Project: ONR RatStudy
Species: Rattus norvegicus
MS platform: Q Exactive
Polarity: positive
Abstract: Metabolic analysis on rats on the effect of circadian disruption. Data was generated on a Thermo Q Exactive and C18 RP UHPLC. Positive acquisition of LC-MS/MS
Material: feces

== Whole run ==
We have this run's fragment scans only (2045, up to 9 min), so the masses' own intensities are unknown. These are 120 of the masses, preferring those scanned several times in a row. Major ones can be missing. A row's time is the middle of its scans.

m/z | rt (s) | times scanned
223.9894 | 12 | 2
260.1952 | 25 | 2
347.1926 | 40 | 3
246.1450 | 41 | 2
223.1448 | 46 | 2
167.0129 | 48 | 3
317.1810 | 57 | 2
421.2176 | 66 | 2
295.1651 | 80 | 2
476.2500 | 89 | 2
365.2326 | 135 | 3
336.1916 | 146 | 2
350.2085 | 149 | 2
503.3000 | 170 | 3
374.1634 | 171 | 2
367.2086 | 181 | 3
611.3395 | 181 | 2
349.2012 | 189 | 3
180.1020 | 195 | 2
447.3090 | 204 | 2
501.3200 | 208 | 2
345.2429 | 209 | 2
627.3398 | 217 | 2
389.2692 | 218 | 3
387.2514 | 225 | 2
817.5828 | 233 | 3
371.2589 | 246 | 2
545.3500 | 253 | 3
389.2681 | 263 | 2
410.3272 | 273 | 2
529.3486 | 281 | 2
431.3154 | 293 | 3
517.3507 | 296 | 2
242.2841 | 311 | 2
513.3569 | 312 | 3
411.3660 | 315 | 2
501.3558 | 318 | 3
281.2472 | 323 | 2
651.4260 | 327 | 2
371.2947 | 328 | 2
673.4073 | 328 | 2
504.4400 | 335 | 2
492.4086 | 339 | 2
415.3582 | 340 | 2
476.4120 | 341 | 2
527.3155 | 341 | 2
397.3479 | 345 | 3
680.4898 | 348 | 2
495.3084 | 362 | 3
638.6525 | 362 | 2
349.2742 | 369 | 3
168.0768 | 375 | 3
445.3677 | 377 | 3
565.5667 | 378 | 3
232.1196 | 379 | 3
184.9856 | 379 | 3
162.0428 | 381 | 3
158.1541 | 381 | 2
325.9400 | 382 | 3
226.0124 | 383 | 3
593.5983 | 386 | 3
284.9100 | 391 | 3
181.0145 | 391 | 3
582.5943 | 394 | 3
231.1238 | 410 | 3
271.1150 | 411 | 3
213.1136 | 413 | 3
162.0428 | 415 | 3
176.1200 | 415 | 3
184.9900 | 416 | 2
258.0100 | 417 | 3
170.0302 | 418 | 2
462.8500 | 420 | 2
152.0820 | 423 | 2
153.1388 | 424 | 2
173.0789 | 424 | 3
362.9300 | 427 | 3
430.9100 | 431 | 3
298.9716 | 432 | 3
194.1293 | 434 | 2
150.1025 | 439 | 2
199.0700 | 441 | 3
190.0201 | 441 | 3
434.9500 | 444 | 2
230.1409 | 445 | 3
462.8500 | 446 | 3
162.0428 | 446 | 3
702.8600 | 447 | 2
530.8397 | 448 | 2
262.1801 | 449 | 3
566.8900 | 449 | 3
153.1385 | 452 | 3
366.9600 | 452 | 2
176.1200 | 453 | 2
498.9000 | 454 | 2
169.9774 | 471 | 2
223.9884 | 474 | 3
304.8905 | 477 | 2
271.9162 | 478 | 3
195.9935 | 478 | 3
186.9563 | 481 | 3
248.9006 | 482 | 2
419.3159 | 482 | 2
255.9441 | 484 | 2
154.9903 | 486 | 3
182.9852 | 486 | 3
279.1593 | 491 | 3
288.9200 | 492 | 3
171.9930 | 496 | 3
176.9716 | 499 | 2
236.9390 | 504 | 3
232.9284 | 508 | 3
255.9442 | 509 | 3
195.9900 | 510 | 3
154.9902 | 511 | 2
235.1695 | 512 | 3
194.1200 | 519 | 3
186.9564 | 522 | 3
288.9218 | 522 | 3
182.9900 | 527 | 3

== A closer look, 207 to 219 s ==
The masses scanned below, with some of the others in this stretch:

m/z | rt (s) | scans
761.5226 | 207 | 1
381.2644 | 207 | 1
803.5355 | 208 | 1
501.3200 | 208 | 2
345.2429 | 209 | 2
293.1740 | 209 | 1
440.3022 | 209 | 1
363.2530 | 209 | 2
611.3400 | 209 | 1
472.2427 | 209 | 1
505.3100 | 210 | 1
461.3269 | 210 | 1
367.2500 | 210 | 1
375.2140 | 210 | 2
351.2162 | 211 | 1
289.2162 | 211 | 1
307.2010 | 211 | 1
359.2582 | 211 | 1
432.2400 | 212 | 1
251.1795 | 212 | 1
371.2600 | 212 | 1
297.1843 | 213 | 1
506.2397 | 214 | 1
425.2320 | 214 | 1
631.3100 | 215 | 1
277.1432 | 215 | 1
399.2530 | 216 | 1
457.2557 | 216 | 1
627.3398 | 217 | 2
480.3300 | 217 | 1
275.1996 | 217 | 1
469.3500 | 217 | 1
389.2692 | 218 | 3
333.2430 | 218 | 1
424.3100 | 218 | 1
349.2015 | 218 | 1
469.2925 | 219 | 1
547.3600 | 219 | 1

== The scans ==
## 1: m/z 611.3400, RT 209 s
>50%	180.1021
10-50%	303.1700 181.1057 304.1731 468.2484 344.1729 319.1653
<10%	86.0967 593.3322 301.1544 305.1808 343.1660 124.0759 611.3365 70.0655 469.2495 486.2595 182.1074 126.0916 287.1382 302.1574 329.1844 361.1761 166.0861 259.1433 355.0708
Ion C33H47N4O7+, likely [M+H]+ of C33H46N4O7; structure open. (p = 0.82). Likely class: Tetrapyrroles and derivatives.
Peak assignments:
  70.0655 C4H8N+
  86.0967 C5H12N+
  124.0759 C7H10NO+
  126.0916 C7H12NO+
  180.1021 C10H14NO2+
  301.1544 C17H21N2O3+
  303.1700 C17H23N2O3+
  305.1808 C12H25N4O5+
  319.1653 C17H23N2O4+
  343.1660 C19H23N2O4+
  344.1729 C19H24N2O4+•
  468.2484 C26H34N3O5+ (C7H13NO2 lost)
  486.2595 C26H36N3O6+ (C7H11NO lost)
  593.3322 C33H45N4O6+ (H2O lost)

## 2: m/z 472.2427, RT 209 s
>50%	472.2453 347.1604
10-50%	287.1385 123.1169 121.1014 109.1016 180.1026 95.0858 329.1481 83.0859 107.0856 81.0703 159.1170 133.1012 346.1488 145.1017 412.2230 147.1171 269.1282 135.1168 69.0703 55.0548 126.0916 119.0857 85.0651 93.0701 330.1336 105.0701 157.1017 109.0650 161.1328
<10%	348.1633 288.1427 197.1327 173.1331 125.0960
Ion C25H34N3O6+, likely [M+H]+ of C25H33N3O6; structure open. This scan alone may not settle the call. (p = 0.77).
Peak assignments:
  55.0548 C4H7+
  69.0703 C5H9+
  81.0703 C6H9+
  83.0859 C6H11+
  85.0651 C5H9O+
  93.0701 C7H9+
  95.0858 C7H11+
  105.0701 C8H9+
  107.0856 C8H11+
  109.0650 C7H9O+
  109.1016 C8H13+
  119.0857 C9H11+
  121.1014 C9H13+
  123.1169 C9H15+
  125.0960 C8H13O+
  126.0916 C7H12NO+
  133.1012 C10H13+
  135.1168 C10H15+
  145.1017 C11H13+
  147.1171 C11H15+
  157.1017 C12H13+
  159.1170 C12H15+
  161.1328 C12H17+
  173.1331 C13H17+
  180.1026 C10H14NO2+
  197.1327 C15H17+
  269.1282 C16H17N2O2+
  287.1385 C16H19N2O3+ (C9H15NO3 lost)
  329.1481 C18H21N2O4+ (C7H13NO2 lost)
  330.1336 C18H20NO5+ (C7H14N2O lost)
  347.1604 C18H23N2O5+ (C7H11NO lost)
  412.2230 C23H30N3O4+ (C2H4O2 lost)
  472.2453 precursor

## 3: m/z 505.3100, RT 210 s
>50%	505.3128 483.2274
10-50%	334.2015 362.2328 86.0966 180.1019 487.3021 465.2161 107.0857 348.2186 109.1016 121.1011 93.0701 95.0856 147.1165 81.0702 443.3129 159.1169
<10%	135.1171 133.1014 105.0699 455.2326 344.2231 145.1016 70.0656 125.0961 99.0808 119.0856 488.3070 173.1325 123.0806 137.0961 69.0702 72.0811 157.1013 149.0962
Low-mass fragments fit 173.1325 C13H17+, 159.1169 C12H15+, 157.1013 C12H13+, 147.1165 C11H15+, 145.1016 C11H13+, 135.1171 C10H15+, 133.1014 C10H13+, 121.1011 C9H13+, 119.0856 C9H11+, 109.1016 C8H13+, 107.0857 C8H11+, 105.0699 C8H9+, 99.0808 C6H11O+, 95.0856 C7H11+, 93.0701 C7H9+, 86.0966 C5H12N+, 81.0702 C6H9+, 72.0811 C4H10N+, 70.0656 C4H8N+, 69.0702 C5H9+.

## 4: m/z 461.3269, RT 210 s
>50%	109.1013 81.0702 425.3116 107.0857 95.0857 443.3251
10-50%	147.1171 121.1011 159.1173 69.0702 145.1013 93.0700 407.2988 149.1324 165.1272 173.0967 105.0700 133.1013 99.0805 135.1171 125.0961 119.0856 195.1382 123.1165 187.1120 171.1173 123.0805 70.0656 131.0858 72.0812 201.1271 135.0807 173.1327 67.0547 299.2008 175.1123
Low-mass fragments fit 173.1327 C13H17+, 171.1173 C13H15+, 159.1173 C12H15+, 149.1324 C11H17+, 147.1171 C11H15+, 145.1013 C11H13+, 135.1171 C10H15+, 133.1013 C10H13+, 131.0858 C10H11+, 123.1165 C9H15+, 121.1011 C9H13+, 119.0856 C9H11+, 109.1013 C8H13+, 107.0857 C8H11+, 105.0700 C8H9+, 95.0857 C7H11+, 93.0700 C7H9+, 81.0702 C6H9+, 72.0812 C4H10N+, 70.0656 C4H8N+, 69.0702 C5H9+, 67.0547 C5H7+.

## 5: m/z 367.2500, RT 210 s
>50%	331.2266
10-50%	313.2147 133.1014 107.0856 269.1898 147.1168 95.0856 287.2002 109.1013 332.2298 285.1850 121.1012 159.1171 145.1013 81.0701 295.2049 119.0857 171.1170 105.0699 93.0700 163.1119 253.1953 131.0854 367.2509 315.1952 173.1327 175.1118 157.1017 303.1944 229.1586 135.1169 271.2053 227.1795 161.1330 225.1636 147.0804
Ion C21H35O5+, likely [M+H]+ of C21H34O5; structure open. This scan alone may not settle the call. (p = 0.79).
Ranked candidates for C21H34O5 [M+H]+:
  Cortolone, CC12CCC(O)CC1CCC1C2C(=O)CC2(C)C1CCC2(O)C(O)CO: 31%
  none of these: 69%
Peak assignments:
  81.0701 C6H9+
  93.0700 C7H9+
  95.0856 C7H11+
  105.0699 C8H9+
  107.0856 C8H11+
  109.1013 C8H13+
  119.0857 C9H11+
  121.1012 C9H13+
  131.0854 C10H11+
  133.1014 C10H13+
  135.1169 C10H15+
  145.1013 C11H13+
  147.0804 C10H11O+
  147.1168 C11H15+
  157.1017 C12H13+
  159.1171 C12H15+
  161.1330 C12H17+
  163.1119 C11H15O+
  171.1170 C13H15+
  173.1327 C13H17+ (C8H18O5 lost)
  175.1118 C12H15O+ (C9H20O4 lost)
  253.1953 C19H25+
  269.1898 C19H25O+
  271.2053 C19H27O+
  285.1850 C19H25O2+
  287.2002 C19H27O2+
  295.2049 C21H27O+
  303.1944 C19H27O3+
  313.2147 C21H29O2+ (3 H2O lost)
  315.1952 C20H27O3+
  331.2266 C21H31O3+ (2 H2O lost)
  367.2509 precursor

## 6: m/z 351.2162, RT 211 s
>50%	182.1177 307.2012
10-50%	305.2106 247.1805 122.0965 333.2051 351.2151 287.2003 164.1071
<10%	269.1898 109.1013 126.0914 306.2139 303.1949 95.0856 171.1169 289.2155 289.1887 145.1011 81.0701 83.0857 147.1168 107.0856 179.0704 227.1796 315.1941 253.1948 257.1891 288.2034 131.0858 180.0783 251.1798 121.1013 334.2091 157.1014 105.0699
Ion C20H31O5+, likely [M+H]+ of C20H30O5; structure open. Some main peaks are unassigned, so the spectrum may be mixed.

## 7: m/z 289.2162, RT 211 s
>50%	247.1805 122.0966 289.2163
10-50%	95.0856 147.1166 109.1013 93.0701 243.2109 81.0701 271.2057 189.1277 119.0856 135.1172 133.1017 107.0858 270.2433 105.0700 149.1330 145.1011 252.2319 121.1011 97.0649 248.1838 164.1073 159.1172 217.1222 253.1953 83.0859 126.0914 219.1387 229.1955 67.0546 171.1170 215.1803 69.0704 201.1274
The ion is C19H29O2+. This scan alone may not settle the call. (p = 0.96).
Peak assignments:
  67.0546 C5H7+
  69.0704 C5H9+
  81.0701 C6H9+
  83.0859 C6H11+
  93.0701 C7H9+ (C12H20O2 lost)
  95.0856 C7H11+ (C12H18O2 lost)
  97.0649 C6H9O+ (C13H20O lost)
  105.0700 C8H9+ (C11H20O2 lost)
  107.0858 C8H11+ (C11H18O2 lost)
  109.1013 C8H13+ (C11H16O2 lost)
  119.0856 C9H11+ (C10H18O2 lost)
  121.1011 C9H13+ (C10H16O2 lost)
  133.1017 C10H13+ (C9H16O2 lost)
  135.1172 C10H15+ (C9H14O2 lost)
  145.1011 C11H13+ (C8H16O2 lost)
  147.1166 C11H15+ (C8H14O2 lost)
  149.1330 C11H17+ (C8H12O2 lost)
  159.1172 C12H15+ (C7H14O2 lost)
  171.1170 C13H15+ (C6H14O2 lost)
  189.1277 C13H17O+ (C6H12O lost)
  201.1274 C14H17O+ (C5H12O lost)
  215.1803 C16H23+ (C3H6O2 lost)
  217.1222 C14H17O2+ (C5H12 lost)
  219.1387 C14H19O2+ (C5H10 lost)
  229.1955 C17H25+ (C2H4O2 lost)
  243.2109 C18H27+ (CH2O2 lost)
  253.1953 C19H25+ (2 H2O lost)
  271.2057 C19H27O+ (H2O lost)
  289.2163 precursor

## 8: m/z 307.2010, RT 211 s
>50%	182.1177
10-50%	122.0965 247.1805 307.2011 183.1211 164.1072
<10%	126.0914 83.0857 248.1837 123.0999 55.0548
Ion formula probably C17H27N2O3+. (p = 0.51).
Peak assignments:
  83.0857 C6H11+
  122.0965 C8H12N+ (C9H15NO3 lost)
  126.0914 C7H12NO+ (C10H15NO2 lost)
  164.1072 C10H14NO+ (C7H13NO2 lost)
  182.1177 C10H16NO2+ (C7H11NO lost)
  247.1805 C15H23N2O+ (C2H4O2 lost)
  307.2011 precursor

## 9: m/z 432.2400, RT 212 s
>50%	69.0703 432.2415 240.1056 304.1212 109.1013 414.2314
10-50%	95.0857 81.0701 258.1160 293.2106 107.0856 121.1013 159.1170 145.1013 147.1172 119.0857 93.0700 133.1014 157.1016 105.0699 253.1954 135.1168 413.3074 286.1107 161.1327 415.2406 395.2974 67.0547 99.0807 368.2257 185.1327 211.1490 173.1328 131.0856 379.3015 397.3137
Ion formula probably C21H38NO6S+. (p = 0.50).
Peak assignments:
  67.0547 C5H7+
  69.0703 C5H9+
  81.0701 C6H9+
  93.0700 C7H9+
  95.0857 C7H11+
  99.0807 C6H11O+
  105.0699 C8H9+
  107.0856 C8H11+
  109.1013 C8H13+
  119.0857 C9H11+
  121.1013 C9H13+
  131.0856 C10H11+
  133.1014 C10H13+
  135.1168 C10H15+
  145.1013 C11H13+
  147.1172 C11H15+
  157.1016 C12H13+
  159.1170 C12H15+
  161.1327 C12H17+
  173.1328 C13H17+
  185.1327 C14H17+
  211.1490 C16H19+
  240.1056 C12H18NO2S+ (C9H20O4 lost)
  253.1954 C19H25+
  258.1160 C12H20NO3S+ (C9H18O3 lost)
  286.1107 C13H20NO4S+ (C8H18O2 lost)
  293.2106 C18H29O3+ (C3H9NO3S lost)
  304.1212 C13H22NO5S+ (C8H16O lost)
  368.2257 C20H34NO3S+ (CH2O2 + H2O lost)
  414.2314 C21H36NO5S+ (H2O lost)
  415.2406 C21H37NO5S+•
  432.2415 precursor

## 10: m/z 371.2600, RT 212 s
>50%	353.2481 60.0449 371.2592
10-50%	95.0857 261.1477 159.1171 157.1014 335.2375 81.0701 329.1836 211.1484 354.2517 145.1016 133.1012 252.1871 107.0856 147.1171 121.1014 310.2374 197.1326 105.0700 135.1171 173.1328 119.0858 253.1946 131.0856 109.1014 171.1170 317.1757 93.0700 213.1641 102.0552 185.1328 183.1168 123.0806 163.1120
Ion C24H35O3+, likely [M+H-2H2O]+ of C24H38O5; structure open. (p = 0.75). Likely class: Steroids and steroid derivatives.
Peak assignments:
  81.0701 C6H9+
  93.0700 C7H9+
  95.0857 C7H11+
  105.0700 C8H9+
  107.0856 C8H11+
  109.1014 C8H13+
  119.0858 C9H11+
  121.1014 C9H13+
  123.0806 C8H11O+
  131.0856 C10H11+
  133.1012 C10H13+
  135.1171 C10H15+
  145.1016 C11H13+
  147.1171 C11H15+
  157.1014 C12H13+
  159.1171 C12H15+
  163.1120 C11H15O+
  171.1170 C13H15+
  173.1328 C13H17+ (C11H18O3 lost)
  183.1168 C14H15+ (C10H20O3 lost)
  185.1328 C14H17+ (C10H18O3 lost)
  197.1326 C15H17+ (C9H18O3 lost)
  211.1484 C16H19+ (C8H16O3 lost)
  213.1641 C16H21+ (C8H14O3 lost)
  252.1871 C19H24+•
  253.1946 C19H25+ (C5H10O3 lost)
  261.1477 C16H21O3+ (C8H14 lost)
  335.2375 C24H31O+ (2 H2O lost)
  353.2481 C24H33O2+ (H2O lost)
  371.2592 precursor

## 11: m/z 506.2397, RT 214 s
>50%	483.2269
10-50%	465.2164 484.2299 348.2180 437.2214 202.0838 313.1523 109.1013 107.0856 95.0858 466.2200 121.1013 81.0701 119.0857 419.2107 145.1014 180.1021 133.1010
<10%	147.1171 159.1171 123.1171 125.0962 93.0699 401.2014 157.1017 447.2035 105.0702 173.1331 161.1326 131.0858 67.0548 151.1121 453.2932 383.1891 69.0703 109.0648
Low-mass fragments fit 173.1331 C13H17+, 161.1326 C12H17+, 159.1171 C12H15+, 157.1017 C12H13+, 151.1121 C10H15O+, 147.1171 C11H15+, 145.1014 C11H13+, 133.1010 C10H13+, 131.0858 C10H11+, 123.1171 C9H15+, 121.1013 C9H13+, 119.0857 C9H11+, 109.1013 C8H13+, 107.0856 C8H11+, 105.0702 C8H9+, 95.0858 C7H11+, 93.0699 C7H9+, 81.0701 C6H9+, 69.0703 C5H9+, 67.0548 C5H7+.

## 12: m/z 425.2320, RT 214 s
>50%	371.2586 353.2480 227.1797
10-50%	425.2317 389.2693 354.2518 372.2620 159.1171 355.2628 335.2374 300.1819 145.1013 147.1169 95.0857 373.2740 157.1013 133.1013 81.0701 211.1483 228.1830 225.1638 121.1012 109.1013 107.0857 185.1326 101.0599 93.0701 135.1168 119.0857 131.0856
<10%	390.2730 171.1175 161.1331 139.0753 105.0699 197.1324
Ion formula probably C24H34NaO5+. (p = 0.76).
Peak assignments:
  81.0701 C6H9+
  93.0701 C7H9+
  95.0857 C7H11+
  101.0599 C5H9O2+
  105.0699 C8H9+
  107.0857 C8H11+
  109.1013 C8H13+
  119.0857 C9H11+
  121.1012 C9H13+
  131.0856 C10H11+
  133.1013 C10H13+
  135.1168 C10H15+
  139.0753 C8H11O2+
  145.1013 C11H13+
  147.1169 C11H15+
  157.1013 C12H13+
  159.1171 C12H15+
  161.1331 C12H17+
  171.1175 C13H15+
  185.1326 C14H17+
  197.1324 C15H17+
  211.1483 C16H19+
  225.1638 C17H21+
  227.1797 C17H23+ (C7H11NaO5 lost)
  425.2317 precursor

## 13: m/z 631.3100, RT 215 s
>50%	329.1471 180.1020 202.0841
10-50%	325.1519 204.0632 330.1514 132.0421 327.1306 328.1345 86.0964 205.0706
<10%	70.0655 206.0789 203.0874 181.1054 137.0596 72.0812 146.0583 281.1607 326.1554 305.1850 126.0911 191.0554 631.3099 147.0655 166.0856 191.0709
Ion formula probably C33H44N4NaO7+. (p = 0.51).
Ranked candidates for C33H44N4O7 [M+Na]+:
  CCC1=C(C)C(Cc2[nH]c(Cc3[nH]c(CC4NC(=O)C(C)=C4CCO)c(C)c3CCC(=O)O)c(CCC(=O)O)c2C)NC1=O: 25%
  none of these: 75%
Peak assignments:
  70.0655 C4H8N+
  86.0964 C5H12N+
  132.0421 C6H7NNaO+
  137.0596 C8H9O2+
  180.1020 C10H14NO2+
  202.0841 C10H13NNaO2+
  204.0632 C9H11NNaO3+
  206.0789 C9H13NNaO3+
  328.1345 C22H18NO2+
  631.3099 precursor

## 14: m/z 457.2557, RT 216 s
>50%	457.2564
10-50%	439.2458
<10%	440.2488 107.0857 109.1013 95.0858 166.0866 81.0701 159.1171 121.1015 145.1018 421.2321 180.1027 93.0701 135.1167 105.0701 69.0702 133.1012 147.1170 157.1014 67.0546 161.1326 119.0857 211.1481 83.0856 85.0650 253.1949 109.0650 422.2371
Ion C25H38NaO6+, likely [M+Na]+ of C25H38O6; structure open. (p = 0.88). Likely class: Prenol lipids.
Peak assignments:
  81.0701 C6H9+
  95.0858 C7H11+
  107.0857 C8H11+
  109.1013 C8H13+
  121.1015 C9H13+
  145.1018 C11H13+
  159.1171 C12H15+
  439.2458 C25H36NaO5+ (H2O lost)
  457.2564 precursor

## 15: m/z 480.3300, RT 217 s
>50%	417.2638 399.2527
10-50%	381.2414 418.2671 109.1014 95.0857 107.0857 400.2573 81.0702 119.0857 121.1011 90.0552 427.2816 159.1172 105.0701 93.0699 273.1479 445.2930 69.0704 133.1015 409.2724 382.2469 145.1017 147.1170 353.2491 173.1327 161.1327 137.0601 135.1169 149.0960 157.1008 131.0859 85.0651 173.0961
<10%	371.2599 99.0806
Losses from the precursor: H2O + NH3 to 445.2930. Low-mass fragments fit 173.1327 C13H17+, 161.1327 C12H17+, 159.1172 C12H15+, 157.1008 C12H13+, 147.1170 C11H15+, 145.1017 C11H13+, 135.1169 C10H15+, 133.1015 C10H13+, 131.0859 C10H11+, 121.1011 C9H13+, 119.0857 C9H11+, 109.1014 C8H13+, 107.0857 C8H11+, 105.0701 C8H9+, 95.0857 C7H11+, 93.0699 C7H9+, 90.0552 C3H8NO2+, 85.0651 C5H9O+, 81.0702 C6H9+, 69.0704 C5H9+.

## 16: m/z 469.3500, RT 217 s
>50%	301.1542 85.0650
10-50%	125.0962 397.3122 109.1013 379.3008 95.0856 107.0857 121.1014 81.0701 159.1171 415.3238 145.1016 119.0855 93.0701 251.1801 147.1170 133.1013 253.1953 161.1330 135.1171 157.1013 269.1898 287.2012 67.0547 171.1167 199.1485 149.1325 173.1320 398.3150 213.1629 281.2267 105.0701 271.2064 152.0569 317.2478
Ion C27H49O6+, likely [M+H]+ of C27H48O6; structure open. This scan alone may not settle the call. (p = 0.71).
Peak assignments:
  67.0547 C5H7+
  81.0701 C6H9+
  85.0650 C5H9O+
  93.0701 C7H9+
  95.0856 C7H11+
  105.0701 C8H9+
  107.0857 C8H11+
  109.1013 C8H13+
  119.0855 C9H11+
  121.1014 C9H13+
  125.0962 C8H13O+
  133.1013 C10H13+
  135.1171 C10H15+
  145.1016 C11H13+
  147.1170 C11H15+
  149.1325 C11H17+
  157.1013 C12H13+
  159.1171 C12H15+
  161.1330 C12H17+
  171.1167 C13H15+
  173.1320 C13H17+
  199.1485 C15H19+
  213.1629 C16H21+
  251.1801 C19H23+
  253.1953 C19H25+
  379.3008 C27H39O+
  397.3122 C27H41O2+

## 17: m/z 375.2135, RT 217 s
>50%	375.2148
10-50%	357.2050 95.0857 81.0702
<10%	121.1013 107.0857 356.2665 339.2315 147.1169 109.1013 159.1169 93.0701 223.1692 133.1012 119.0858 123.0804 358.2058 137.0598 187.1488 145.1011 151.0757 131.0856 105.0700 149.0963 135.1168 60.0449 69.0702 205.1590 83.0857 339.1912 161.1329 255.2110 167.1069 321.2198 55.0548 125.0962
Ion formula probably C20H32NaO5+. (p = 0.84).
Ranked candidates for C20H32O5 [M+Na]+:
  PGI2, CCCCCC(O)C=CC1C(O)CC2OC(=CCCCC(=O)O)CC21: 26%
  Thromboxane A2, CCCCCC(O)C=CC1OC2CC(O2)C1CC=CCCCC(=O)O: 13%
  none of these: 61%
Peak assignments:
  55.0548 C4H7+
  69.0702 C5H9+
  81.0702 C6H9+
  83.0857 C6H11+
  93.0701 C7H9+
  95.0857 C7H11+
  105.0700 C8H9+
  107.0857 C8H11+
  109.1013 C8H13+
  119.0858 C9H11+
  121.1013 C9H13+
  123.0804 C8H11O+
  125.0962 C8H13O+
  131.0856 C10H11+
  133.1012 C10H13+
  135.1168 C10H15+
  137.0598 C8H9O2+
  145.1011 C11H13+
  147.1169 C11H15+
  149.0963 C10H13O+
  151.0757 C9H11O2+
  159.1169 C12H15+
  161.1329 C12H17+
  167.1069 C10H15O2+
  187.1488 C14H19+ (C6H13NaO5 lost)
  205.1590 C14H21O+ (C6H11NaO4 lost)
  223.1692 C14H23O2+ (C6H9NaO3 lost)
  255.2110 C19H27+
  357.2050 C20H30NaO4+ (H2O lost)
  375.2148 precursor

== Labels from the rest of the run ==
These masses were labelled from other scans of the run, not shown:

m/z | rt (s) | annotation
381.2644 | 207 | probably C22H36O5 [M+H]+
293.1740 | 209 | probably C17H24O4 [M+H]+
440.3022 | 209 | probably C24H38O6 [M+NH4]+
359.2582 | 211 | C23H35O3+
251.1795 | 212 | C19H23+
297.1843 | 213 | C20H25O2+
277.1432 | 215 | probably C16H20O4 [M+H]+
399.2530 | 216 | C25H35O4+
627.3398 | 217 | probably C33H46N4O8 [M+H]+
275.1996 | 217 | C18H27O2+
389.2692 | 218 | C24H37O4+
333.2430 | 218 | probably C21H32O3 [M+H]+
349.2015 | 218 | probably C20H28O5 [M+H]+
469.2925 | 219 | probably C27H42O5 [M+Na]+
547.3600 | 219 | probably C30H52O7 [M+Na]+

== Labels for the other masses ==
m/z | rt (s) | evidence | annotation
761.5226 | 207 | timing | probably [2M+H]+ of the molecule that gives 381.2644 (C22H36O5)
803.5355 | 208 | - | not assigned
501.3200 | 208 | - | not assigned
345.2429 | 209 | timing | probably [M+H-2H2O]+ of the molecule that gives 381.2644 (C22H36O5)
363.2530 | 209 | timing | probably [M+H-H2O]+ of the molecule that gives 381.2644 (C22H36O5)
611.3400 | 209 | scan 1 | probably C33H46N4O7 [M+H]+
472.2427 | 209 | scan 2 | probably C25H33N3O6 [M+H]+
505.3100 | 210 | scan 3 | not assigned
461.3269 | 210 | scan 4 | not assigned
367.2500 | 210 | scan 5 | probably C21H34O5 [M+H]+
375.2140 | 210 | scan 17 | tentatively C20H32NaO5+
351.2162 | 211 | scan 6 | probably C20H30O5 [M+H]+ (the spectrum may be mixed)
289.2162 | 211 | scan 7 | probably C19H29O2+
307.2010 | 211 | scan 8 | tentatively C17H27N2O3+
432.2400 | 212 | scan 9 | tentatively C21H38NO6S+
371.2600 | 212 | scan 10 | probably C24H38O5 [M+H-2H2O]+
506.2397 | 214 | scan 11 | not assigned
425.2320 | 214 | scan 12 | tentatively C24H34NaO5+
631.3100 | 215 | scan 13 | tentatively C33H44N4NaO7+
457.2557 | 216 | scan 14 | probably C25H38O6 [M+Na]+
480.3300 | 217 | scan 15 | not assigned
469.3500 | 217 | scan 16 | probably C27H48O6 [M+H]+
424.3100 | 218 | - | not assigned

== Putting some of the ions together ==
- At 207 s, 4 masses probably come from one molecule, C22H36O5: 381.2644 [M+H]+, 363.2530 [M+H-H2O]+, 345.2429 [M+H-2H2O]+ and 761.5226 [2M+H]+.